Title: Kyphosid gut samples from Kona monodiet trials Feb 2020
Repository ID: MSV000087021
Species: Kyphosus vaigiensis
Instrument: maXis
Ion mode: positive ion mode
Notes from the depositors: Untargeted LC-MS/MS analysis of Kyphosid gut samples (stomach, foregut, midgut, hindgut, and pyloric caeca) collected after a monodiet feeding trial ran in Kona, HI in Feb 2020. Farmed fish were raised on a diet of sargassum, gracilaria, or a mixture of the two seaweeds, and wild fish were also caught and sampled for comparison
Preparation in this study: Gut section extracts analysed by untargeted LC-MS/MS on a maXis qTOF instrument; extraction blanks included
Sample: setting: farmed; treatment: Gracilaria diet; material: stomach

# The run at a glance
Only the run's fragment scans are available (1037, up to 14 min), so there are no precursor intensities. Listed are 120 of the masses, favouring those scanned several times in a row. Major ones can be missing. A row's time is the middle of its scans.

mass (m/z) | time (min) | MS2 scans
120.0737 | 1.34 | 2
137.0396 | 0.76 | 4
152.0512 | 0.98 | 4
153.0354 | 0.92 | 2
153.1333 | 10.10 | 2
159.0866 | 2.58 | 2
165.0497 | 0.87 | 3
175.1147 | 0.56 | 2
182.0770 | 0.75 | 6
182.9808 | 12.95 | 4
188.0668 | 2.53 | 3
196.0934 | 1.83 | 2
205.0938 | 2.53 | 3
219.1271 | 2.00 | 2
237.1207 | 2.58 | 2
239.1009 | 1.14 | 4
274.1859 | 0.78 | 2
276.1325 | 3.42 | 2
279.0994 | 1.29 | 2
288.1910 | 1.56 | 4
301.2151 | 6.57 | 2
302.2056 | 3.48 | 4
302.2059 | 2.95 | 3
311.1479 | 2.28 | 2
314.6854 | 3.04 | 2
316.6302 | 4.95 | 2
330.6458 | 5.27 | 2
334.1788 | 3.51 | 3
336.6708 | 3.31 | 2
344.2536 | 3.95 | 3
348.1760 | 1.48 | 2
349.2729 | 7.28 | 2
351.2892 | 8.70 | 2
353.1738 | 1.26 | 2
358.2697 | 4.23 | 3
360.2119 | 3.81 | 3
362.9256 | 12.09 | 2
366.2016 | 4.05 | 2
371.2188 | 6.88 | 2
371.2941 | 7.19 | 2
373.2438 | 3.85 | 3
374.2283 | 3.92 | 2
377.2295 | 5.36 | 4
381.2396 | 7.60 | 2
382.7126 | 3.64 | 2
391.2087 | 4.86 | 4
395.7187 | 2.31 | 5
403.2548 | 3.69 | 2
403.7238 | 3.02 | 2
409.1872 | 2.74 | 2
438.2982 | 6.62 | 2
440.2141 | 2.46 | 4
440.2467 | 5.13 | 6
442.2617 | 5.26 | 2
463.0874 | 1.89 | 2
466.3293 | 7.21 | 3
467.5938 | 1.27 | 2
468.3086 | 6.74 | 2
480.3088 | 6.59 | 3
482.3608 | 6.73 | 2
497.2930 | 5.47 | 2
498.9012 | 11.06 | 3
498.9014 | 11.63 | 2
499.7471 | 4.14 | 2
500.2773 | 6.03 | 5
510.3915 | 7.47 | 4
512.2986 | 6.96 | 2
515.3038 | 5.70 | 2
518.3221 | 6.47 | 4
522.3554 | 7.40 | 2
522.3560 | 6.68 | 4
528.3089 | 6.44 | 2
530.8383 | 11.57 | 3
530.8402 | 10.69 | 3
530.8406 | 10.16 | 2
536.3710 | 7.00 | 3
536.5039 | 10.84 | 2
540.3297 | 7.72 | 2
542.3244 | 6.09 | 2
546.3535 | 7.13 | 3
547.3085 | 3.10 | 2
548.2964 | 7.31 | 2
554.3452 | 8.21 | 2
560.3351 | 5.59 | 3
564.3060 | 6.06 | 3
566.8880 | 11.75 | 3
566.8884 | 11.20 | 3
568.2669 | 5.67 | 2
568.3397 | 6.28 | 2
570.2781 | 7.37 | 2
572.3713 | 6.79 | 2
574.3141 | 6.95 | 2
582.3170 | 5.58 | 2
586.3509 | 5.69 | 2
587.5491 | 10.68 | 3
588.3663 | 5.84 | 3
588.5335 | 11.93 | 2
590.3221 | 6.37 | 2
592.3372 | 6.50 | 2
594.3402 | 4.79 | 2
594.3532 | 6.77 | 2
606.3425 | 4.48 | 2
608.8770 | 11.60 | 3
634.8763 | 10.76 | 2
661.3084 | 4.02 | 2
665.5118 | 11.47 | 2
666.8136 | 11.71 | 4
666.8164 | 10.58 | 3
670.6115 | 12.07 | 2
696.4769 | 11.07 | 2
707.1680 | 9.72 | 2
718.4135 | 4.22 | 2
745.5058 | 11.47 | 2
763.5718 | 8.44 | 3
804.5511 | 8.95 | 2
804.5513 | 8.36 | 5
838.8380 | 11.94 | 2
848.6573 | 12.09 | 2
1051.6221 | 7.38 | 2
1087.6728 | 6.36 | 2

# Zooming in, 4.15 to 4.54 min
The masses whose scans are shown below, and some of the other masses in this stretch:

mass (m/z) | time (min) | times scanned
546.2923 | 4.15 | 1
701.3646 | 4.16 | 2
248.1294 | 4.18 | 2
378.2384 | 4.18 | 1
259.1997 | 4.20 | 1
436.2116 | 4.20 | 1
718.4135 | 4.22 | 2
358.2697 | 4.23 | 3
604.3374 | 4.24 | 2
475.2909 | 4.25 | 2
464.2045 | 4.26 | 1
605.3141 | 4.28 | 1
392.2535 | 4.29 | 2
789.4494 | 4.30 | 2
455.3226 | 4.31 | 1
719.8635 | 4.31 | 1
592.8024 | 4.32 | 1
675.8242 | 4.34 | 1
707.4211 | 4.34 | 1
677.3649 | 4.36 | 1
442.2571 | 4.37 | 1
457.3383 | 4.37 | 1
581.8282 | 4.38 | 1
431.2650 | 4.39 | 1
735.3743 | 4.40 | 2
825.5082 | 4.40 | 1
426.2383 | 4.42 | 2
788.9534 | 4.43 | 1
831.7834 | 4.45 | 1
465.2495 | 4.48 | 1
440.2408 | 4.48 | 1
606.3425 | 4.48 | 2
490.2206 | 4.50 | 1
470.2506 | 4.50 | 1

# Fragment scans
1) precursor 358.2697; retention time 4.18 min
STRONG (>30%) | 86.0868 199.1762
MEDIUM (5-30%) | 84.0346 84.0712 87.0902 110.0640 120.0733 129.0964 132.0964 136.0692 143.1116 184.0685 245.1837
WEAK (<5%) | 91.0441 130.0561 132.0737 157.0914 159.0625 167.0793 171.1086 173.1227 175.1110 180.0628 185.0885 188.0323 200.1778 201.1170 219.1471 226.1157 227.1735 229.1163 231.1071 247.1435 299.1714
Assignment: Composition C18H36N3O4+; not identified further. A better scan would help confirm this. Some main peaks are unassigned, so the spectrum may be mixed.

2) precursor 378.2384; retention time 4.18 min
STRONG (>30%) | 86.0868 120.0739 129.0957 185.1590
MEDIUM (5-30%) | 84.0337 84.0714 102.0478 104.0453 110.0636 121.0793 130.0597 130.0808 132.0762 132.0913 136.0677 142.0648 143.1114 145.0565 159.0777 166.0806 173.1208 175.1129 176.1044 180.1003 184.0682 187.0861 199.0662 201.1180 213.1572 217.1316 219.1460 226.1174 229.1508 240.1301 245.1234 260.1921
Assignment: Composition C20H32N3O4+; not identified further. A better scan would help confirm this. Some main peaks are unassigned, so the spectrum may be mixed.

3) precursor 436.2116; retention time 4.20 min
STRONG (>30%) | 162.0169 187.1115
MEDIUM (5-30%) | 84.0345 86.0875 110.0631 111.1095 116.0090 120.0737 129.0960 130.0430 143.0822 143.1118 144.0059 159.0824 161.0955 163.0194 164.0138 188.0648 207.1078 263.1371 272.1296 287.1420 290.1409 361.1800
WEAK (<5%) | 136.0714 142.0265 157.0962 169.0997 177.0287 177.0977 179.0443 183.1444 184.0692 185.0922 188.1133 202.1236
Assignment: Ion C18H34N3O7S+, likely [M+H]+ of C18H33N3O7S; structure open. Class: Carboxylic acids and derivatives. A better scan would help confirm this.
Peak assignments: 290.1409 = C13H24NO4S+; 272.1296 = C13H22NO3S+; 188.0648 = C6H10N3O4+; 187.1115 = C13H15O+; 161.0955 = C11H13O+; 159.0824 = C8H15OS+; 136.0714 = C3H10N3O3+; 130.0430 = C4H8N3S+
Chance of each structure for C18H33N3O7S [M+H]+: NC(CCC(=O)NC(CSCCCCCCCCO)C(=O)NCC(=O)O)C(=O)O (in silico) (0.13); CCCCCC(CCO)SCC(NC(=O)CCC(N)C(=O)O)C(=O)NCC(=O)O (in silico) (0.03); none of these (0.84)

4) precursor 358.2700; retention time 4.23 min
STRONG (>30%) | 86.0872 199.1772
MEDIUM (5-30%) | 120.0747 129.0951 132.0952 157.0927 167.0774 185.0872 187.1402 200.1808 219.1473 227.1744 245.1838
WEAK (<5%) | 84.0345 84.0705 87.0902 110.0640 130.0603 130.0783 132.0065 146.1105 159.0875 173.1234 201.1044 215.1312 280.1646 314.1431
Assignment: Composition C18H36N3O4+; not identified further. A better scan would help confirm this. Some main peaks are unassigned, so the spectrum may be mixed.

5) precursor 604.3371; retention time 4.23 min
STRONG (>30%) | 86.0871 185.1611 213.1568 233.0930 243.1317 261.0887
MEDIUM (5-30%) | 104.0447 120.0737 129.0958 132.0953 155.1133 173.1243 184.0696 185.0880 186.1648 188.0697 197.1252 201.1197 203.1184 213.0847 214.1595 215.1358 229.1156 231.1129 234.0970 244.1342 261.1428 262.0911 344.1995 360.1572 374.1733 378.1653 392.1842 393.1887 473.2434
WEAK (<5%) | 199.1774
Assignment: Ion C27H50N5O8S+, likely [M+H]+ of C27H49N5O8S; structure open.
Peak assignments: 473.2434 = C26H37N2O4S+; 360.1572 = C15H26N3O5S+; 261.1428 = C11H21N2O5+; 243.1317 = C11H19N2O4+; 197.1252 = C8H15N5O+•; 188.0697 = C11H10NO2+; 184.0696 = C7H10N3O3+

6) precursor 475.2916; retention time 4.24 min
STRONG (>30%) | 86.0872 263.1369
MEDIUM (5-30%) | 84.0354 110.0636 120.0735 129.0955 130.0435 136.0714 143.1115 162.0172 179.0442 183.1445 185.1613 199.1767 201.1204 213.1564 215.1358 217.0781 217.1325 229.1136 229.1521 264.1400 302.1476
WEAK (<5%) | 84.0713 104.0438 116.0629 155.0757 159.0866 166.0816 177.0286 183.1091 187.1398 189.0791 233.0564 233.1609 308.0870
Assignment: Composition C25H39N4O5+; not identified further. A better scan would help confirm this. Some main peaks are unassigned, so the spectrum may be mixed.

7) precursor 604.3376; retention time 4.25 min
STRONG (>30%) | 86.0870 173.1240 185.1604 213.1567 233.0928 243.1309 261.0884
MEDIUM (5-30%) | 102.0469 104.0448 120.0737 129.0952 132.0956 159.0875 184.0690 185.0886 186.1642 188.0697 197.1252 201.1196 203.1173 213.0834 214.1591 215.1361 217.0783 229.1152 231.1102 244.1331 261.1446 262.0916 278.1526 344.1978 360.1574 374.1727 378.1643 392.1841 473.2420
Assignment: Ion C27H50N5O8S+, likely [M+H]+ of C27H49N5O8S; structure open.
Peak assignments: 374.1727 = C16H28N3O5S+; 360.1574 = C15H26N3O5S+; 344.1978 = C16H30N3O3S+; 261.0884 = C10H17N2O4S+; 243.1309 = C9H17N5O3+•; 231.1102 = C11H13N5O+•; 217.0783 = C12H13N2S+; 203.1173 = C12H15N2O+; 197.1252 = C8H15N5O+•; 188.0697 = C11H10NO2+; 159.0875 = C5H11N4O2+

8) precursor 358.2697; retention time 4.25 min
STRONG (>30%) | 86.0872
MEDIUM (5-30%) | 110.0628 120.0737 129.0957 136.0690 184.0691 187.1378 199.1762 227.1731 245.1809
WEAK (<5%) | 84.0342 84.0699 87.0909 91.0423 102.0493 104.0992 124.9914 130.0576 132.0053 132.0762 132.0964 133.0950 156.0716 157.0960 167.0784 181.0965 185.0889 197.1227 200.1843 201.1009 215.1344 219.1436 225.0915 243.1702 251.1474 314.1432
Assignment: Composition C18H36N3O4+; not identified further. A better scan would help confirm this. Some main peaks are unassigned, so the spectrum may be mixed.

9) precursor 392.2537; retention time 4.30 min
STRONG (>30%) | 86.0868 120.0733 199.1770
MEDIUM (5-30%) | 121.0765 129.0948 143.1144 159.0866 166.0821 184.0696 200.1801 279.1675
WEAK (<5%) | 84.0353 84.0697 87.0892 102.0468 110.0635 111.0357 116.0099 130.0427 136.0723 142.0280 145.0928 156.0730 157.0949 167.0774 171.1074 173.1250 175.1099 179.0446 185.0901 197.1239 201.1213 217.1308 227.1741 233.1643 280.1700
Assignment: Best ion formula, uncertain: C21H34N3O4+. A better scan would help confirm this. Some main peaks are unassigned, so the spectrum may be mixed.

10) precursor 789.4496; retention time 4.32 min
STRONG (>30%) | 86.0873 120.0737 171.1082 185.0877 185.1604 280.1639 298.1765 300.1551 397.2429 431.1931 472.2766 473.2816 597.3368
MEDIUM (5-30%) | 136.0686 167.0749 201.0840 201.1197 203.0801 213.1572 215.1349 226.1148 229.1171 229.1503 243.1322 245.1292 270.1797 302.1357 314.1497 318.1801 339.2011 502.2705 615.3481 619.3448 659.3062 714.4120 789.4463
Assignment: Ion C38H61N8O10+, likely [M+H]+ of C38H60N8O10; structure open. A better scan would help confirm this.
Peak assignments: 789.4463 = precursor; 597.3368 = C31H45N6O6+; 502.2705 = C21H38N6O8+•; 431.1931 = C26H27N2O4+; 318.1801 = C17H24N3O3+; 314.1497 = C19H22O4+•; 302.1357 = C15H18N4O3+•; 300.1551 = C14H18N7O+; 298.1765 = C15H20N7+; 280.1639 = C14H22N3O3+; 270.1797 = C13H24N3O3+; 243.1322 = C11H19N2O4+; 229.1171 = C10H17N2O4+; 203.0801 = C11H11N2O2+

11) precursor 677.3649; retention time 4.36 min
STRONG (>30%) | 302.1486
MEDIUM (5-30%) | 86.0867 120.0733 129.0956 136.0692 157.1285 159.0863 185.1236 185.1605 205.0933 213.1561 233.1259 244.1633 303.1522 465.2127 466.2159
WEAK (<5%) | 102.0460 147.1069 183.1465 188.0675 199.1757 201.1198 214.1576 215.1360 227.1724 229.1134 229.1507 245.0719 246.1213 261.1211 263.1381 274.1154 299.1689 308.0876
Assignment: Ion C36H49N6O7+, likely [M+H]+ of C36H48N6O7; structure open.
Peak assignments: 465.2127 = C27H31NO6+•; 302.1486 = C16H20N3O3+; 261.1211 = C14H17N2O3+; 244.1633 = C11H22N3O3+; 159.0863 = C5H11N4O2+
Chance of each structure for C36H48N6O7 [M+H]+: CCC(C)C(N)C(=O)NC(C(=O)NC(Cc1ccc(O)cc1)C(=O)N1CCCC1C(=O)NC(Cc1c[nH]c2ccccc12)C(=O)O)C(C)C (0.20); CCC(C)C(NC(=O)C(N)C(C)C)C(=O)NC(Cc1ccc(O)cc1)C(=O)N1CCCC1C(=O)NC(Cc1c[nH]c2ccccc12)C(=O)O (in silico) (0.13); none of these (0.67)

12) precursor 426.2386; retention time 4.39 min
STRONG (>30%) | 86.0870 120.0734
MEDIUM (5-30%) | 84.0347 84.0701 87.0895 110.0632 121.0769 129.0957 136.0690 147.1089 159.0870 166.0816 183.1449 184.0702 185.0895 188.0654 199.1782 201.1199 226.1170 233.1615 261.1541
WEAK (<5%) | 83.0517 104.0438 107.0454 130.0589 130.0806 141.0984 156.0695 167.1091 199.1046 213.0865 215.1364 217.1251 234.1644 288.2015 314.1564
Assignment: Composition C24H32N3O4+; not identified further. A better scan would help confirm this. Some main peaks are unassigned, so the spectrum may be mixed.

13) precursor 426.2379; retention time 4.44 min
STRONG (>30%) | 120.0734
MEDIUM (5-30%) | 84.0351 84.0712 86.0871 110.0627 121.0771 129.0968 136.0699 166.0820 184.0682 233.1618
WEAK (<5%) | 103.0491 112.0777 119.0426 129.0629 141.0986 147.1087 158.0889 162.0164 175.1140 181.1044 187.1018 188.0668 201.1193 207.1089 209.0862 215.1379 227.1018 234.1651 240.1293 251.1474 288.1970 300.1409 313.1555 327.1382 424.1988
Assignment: Best ion formula, uncertain: C24H32N3O4+. A better scan would help confirm this. Some main peaks are unassigned, so the spectrum may be mixed.

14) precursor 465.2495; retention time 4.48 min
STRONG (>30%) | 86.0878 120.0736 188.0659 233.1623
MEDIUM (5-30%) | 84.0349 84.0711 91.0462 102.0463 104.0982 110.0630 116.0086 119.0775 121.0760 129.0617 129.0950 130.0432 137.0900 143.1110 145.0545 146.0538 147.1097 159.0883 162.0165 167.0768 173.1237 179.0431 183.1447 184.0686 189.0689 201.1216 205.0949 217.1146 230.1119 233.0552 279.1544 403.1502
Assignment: Composition C26H33N4O4+; not identified further. A better scan would help confirm this. Some main peaks are unassigned, so the spectrum may be mixed.

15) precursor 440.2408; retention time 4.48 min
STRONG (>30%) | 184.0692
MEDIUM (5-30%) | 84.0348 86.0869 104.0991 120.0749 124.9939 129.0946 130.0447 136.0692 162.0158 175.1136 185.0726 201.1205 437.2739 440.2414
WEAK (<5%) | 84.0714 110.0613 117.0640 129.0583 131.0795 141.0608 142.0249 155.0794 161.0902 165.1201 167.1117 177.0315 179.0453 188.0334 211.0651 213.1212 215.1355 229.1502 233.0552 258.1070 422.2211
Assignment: Best ion formula, uncertain: C19H39NO8P+.

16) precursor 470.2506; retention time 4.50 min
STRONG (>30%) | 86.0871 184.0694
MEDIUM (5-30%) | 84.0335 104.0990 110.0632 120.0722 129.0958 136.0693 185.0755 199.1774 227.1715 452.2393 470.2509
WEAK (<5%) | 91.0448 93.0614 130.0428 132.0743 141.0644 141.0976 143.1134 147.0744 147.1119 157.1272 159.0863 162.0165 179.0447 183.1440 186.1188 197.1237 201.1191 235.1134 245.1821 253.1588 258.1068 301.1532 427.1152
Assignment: Best ion formula, uncertain: C20H41NO9P+. A better scan would help confirm this.

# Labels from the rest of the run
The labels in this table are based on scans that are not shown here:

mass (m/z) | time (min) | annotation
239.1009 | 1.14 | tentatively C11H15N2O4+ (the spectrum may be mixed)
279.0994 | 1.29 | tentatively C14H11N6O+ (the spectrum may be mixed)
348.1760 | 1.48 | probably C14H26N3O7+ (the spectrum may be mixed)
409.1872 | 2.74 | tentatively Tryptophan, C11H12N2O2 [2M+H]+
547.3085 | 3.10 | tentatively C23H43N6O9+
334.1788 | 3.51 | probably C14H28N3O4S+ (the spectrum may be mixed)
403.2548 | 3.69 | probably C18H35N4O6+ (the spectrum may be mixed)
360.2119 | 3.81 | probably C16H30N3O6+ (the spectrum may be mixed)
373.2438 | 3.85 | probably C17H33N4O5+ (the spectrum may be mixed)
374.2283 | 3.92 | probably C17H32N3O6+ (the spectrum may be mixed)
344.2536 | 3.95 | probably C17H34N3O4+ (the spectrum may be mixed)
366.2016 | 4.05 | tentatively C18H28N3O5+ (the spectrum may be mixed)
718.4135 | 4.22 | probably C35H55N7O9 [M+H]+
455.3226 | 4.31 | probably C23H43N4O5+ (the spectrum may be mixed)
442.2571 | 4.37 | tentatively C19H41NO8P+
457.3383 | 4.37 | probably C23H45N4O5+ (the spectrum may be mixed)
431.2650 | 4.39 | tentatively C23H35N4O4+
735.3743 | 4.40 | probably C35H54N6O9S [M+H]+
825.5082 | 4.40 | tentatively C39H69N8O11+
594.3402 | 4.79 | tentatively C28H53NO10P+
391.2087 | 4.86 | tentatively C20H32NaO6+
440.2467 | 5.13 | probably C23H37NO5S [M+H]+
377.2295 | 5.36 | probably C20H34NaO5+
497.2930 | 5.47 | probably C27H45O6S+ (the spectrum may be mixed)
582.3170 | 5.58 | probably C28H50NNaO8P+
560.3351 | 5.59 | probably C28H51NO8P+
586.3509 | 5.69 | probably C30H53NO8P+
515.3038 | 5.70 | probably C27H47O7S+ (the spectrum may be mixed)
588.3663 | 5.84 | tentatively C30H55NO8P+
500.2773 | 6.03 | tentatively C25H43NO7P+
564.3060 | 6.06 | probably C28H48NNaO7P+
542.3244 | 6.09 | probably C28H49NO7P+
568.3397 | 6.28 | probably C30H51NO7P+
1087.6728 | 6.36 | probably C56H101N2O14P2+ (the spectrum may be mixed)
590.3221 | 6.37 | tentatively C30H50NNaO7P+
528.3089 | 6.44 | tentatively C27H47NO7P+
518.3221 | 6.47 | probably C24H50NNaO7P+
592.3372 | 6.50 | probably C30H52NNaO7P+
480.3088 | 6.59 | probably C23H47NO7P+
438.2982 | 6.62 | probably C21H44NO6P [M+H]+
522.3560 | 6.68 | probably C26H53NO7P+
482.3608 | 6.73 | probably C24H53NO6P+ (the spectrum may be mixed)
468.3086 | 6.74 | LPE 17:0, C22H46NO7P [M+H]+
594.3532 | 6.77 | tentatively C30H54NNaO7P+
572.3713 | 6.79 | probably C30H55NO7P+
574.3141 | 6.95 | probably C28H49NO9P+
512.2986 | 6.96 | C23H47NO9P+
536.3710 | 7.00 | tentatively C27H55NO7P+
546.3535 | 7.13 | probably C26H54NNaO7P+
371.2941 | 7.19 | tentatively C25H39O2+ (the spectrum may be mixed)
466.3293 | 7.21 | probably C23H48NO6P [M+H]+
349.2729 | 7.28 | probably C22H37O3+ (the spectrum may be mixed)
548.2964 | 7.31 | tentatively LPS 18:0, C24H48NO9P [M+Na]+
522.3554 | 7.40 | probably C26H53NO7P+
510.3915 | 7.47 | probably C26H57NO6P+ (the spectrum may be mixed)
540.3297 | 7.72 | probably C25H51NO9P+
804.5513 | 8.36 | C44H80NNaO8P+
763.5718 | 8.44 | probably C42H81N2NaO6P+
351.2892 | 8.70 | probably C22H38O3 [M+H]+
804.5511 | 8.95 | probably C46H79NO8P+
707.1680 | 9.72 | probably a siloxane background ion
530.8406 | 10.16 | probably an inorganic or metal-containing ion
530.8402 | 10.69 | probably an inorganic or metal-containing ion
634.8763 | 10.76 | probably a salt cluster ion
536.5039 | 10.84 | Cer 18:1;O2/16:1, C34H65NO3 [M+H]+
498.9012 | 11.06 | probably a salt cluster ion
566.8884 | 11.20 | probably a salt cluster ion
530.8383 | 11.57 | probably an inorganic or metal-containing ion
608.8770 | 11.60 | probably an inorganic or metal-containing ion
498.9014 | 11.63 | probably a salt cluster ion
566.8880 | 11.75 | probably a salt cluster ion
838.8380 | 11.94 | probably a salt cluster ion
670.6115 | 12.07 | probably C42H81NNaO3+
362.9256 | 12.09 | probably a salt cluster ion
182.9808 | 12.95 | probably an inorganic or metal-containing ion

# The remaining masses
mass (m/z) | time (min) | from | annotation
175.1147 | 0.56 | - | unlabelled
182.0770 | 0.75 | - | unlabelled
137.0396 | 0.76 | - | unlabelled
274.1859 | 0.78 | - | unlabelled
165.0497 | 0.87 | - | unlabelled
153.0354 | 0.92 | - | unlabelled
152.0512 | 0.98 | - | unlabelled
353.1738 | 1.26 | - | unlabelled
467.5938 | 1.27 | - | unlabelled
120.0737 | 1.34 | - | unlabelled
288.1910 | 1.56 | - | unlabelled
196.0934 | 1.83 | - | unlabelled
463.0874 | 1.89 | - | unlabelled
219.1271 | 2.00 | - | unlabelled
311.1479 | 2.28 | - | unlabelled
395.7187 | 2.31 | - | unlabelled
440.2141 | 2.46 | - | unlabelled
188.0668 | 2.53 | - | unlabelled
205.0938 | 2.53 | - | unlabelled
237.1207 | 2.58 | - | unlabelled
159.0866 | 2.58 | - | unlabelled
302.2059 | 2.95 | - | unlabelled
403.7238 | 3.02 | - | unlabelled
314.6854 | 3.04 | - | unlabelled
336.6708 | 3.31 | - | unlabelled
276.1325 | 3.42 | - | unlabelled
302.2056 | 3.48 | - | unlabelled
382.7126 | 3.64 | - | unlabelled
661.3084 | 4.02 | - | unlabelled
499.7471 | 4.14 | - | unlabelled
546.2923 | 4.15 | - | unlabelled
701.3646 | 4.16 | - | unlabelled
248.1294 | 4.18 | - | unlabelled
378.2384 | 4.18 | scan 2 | probably C20H32N3O4+ (the spectrum may be mixed)
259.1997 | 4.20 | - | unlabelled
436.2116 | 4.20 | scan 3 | probably C18H33N3O7S [M+H]+
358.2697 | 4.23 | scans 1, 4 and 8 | probably C18H36N3O4+ (the spectrum may be mixed)
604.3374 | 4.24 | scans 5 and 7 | probably C27H49N5O8S [M+H]+
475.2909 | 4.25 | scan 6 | probably C25H39N4O5+ (the spectrum may be mixed)
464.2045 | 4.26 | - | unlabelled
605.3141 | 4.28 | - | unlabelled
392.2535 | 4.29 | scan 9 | tentatively C21H34N3O4+ (the spectrum may be mixed)
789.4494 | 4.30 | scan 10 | probably C38H60N8O10 [M+H]+
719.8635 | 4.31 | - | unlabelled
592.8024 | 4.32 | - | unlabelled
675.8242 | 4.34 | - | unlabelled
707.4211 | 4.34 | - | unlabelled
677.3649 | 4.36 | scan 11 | probably C36H48N6O7 [M+H]+
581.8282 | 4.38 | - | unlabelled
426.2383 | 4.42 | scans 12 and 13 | probably C24H32N3O4+ (the spectrum may be mixed)
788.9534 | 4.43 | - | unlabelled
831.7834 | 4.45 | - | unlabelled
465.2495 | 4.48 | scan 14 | probably C26H33N4O4+ (the spectrum may be mixed)
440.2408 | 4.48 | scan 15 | tentatively C19H39NO8P+
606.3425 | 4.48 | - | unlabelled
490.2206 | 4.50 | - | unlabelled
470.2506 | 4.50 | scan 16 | tentatively C20H41NO9P+
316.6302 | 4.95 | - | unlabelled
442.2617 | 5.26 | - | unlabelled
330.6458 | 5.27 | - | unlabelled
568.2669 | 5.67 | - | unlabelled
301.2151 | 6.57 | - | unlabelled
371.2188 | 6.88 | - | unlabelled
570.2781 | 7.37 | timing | probably [M+2Na-H]+ of the molecule that gives 548.2964 (tentatively LPS 18:0)
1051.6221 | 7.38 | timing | probably [2M+H]+ of the molecule that gives 548.2964 (tentatively LPS 18:0)
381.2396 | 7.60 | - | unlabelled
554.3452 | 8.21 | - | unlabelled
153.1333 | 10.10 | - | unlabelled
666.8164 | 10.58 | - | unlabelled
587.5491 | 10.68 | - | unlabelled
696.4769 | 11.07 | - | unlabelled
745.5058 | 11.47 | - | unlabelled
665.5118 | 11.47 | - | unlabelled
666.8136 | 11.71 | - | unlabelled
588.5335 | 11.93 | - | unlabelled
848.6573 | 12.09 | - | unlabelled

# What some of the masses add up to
- At 7.31 min, 3 masses probably come from one molecule, tentatively LPS 18:0 (C24H48NO9P): 548.2964 [M+Na]+, 570.2781 [M+2Na-H]+ and 1051.6221 [2M+H]+.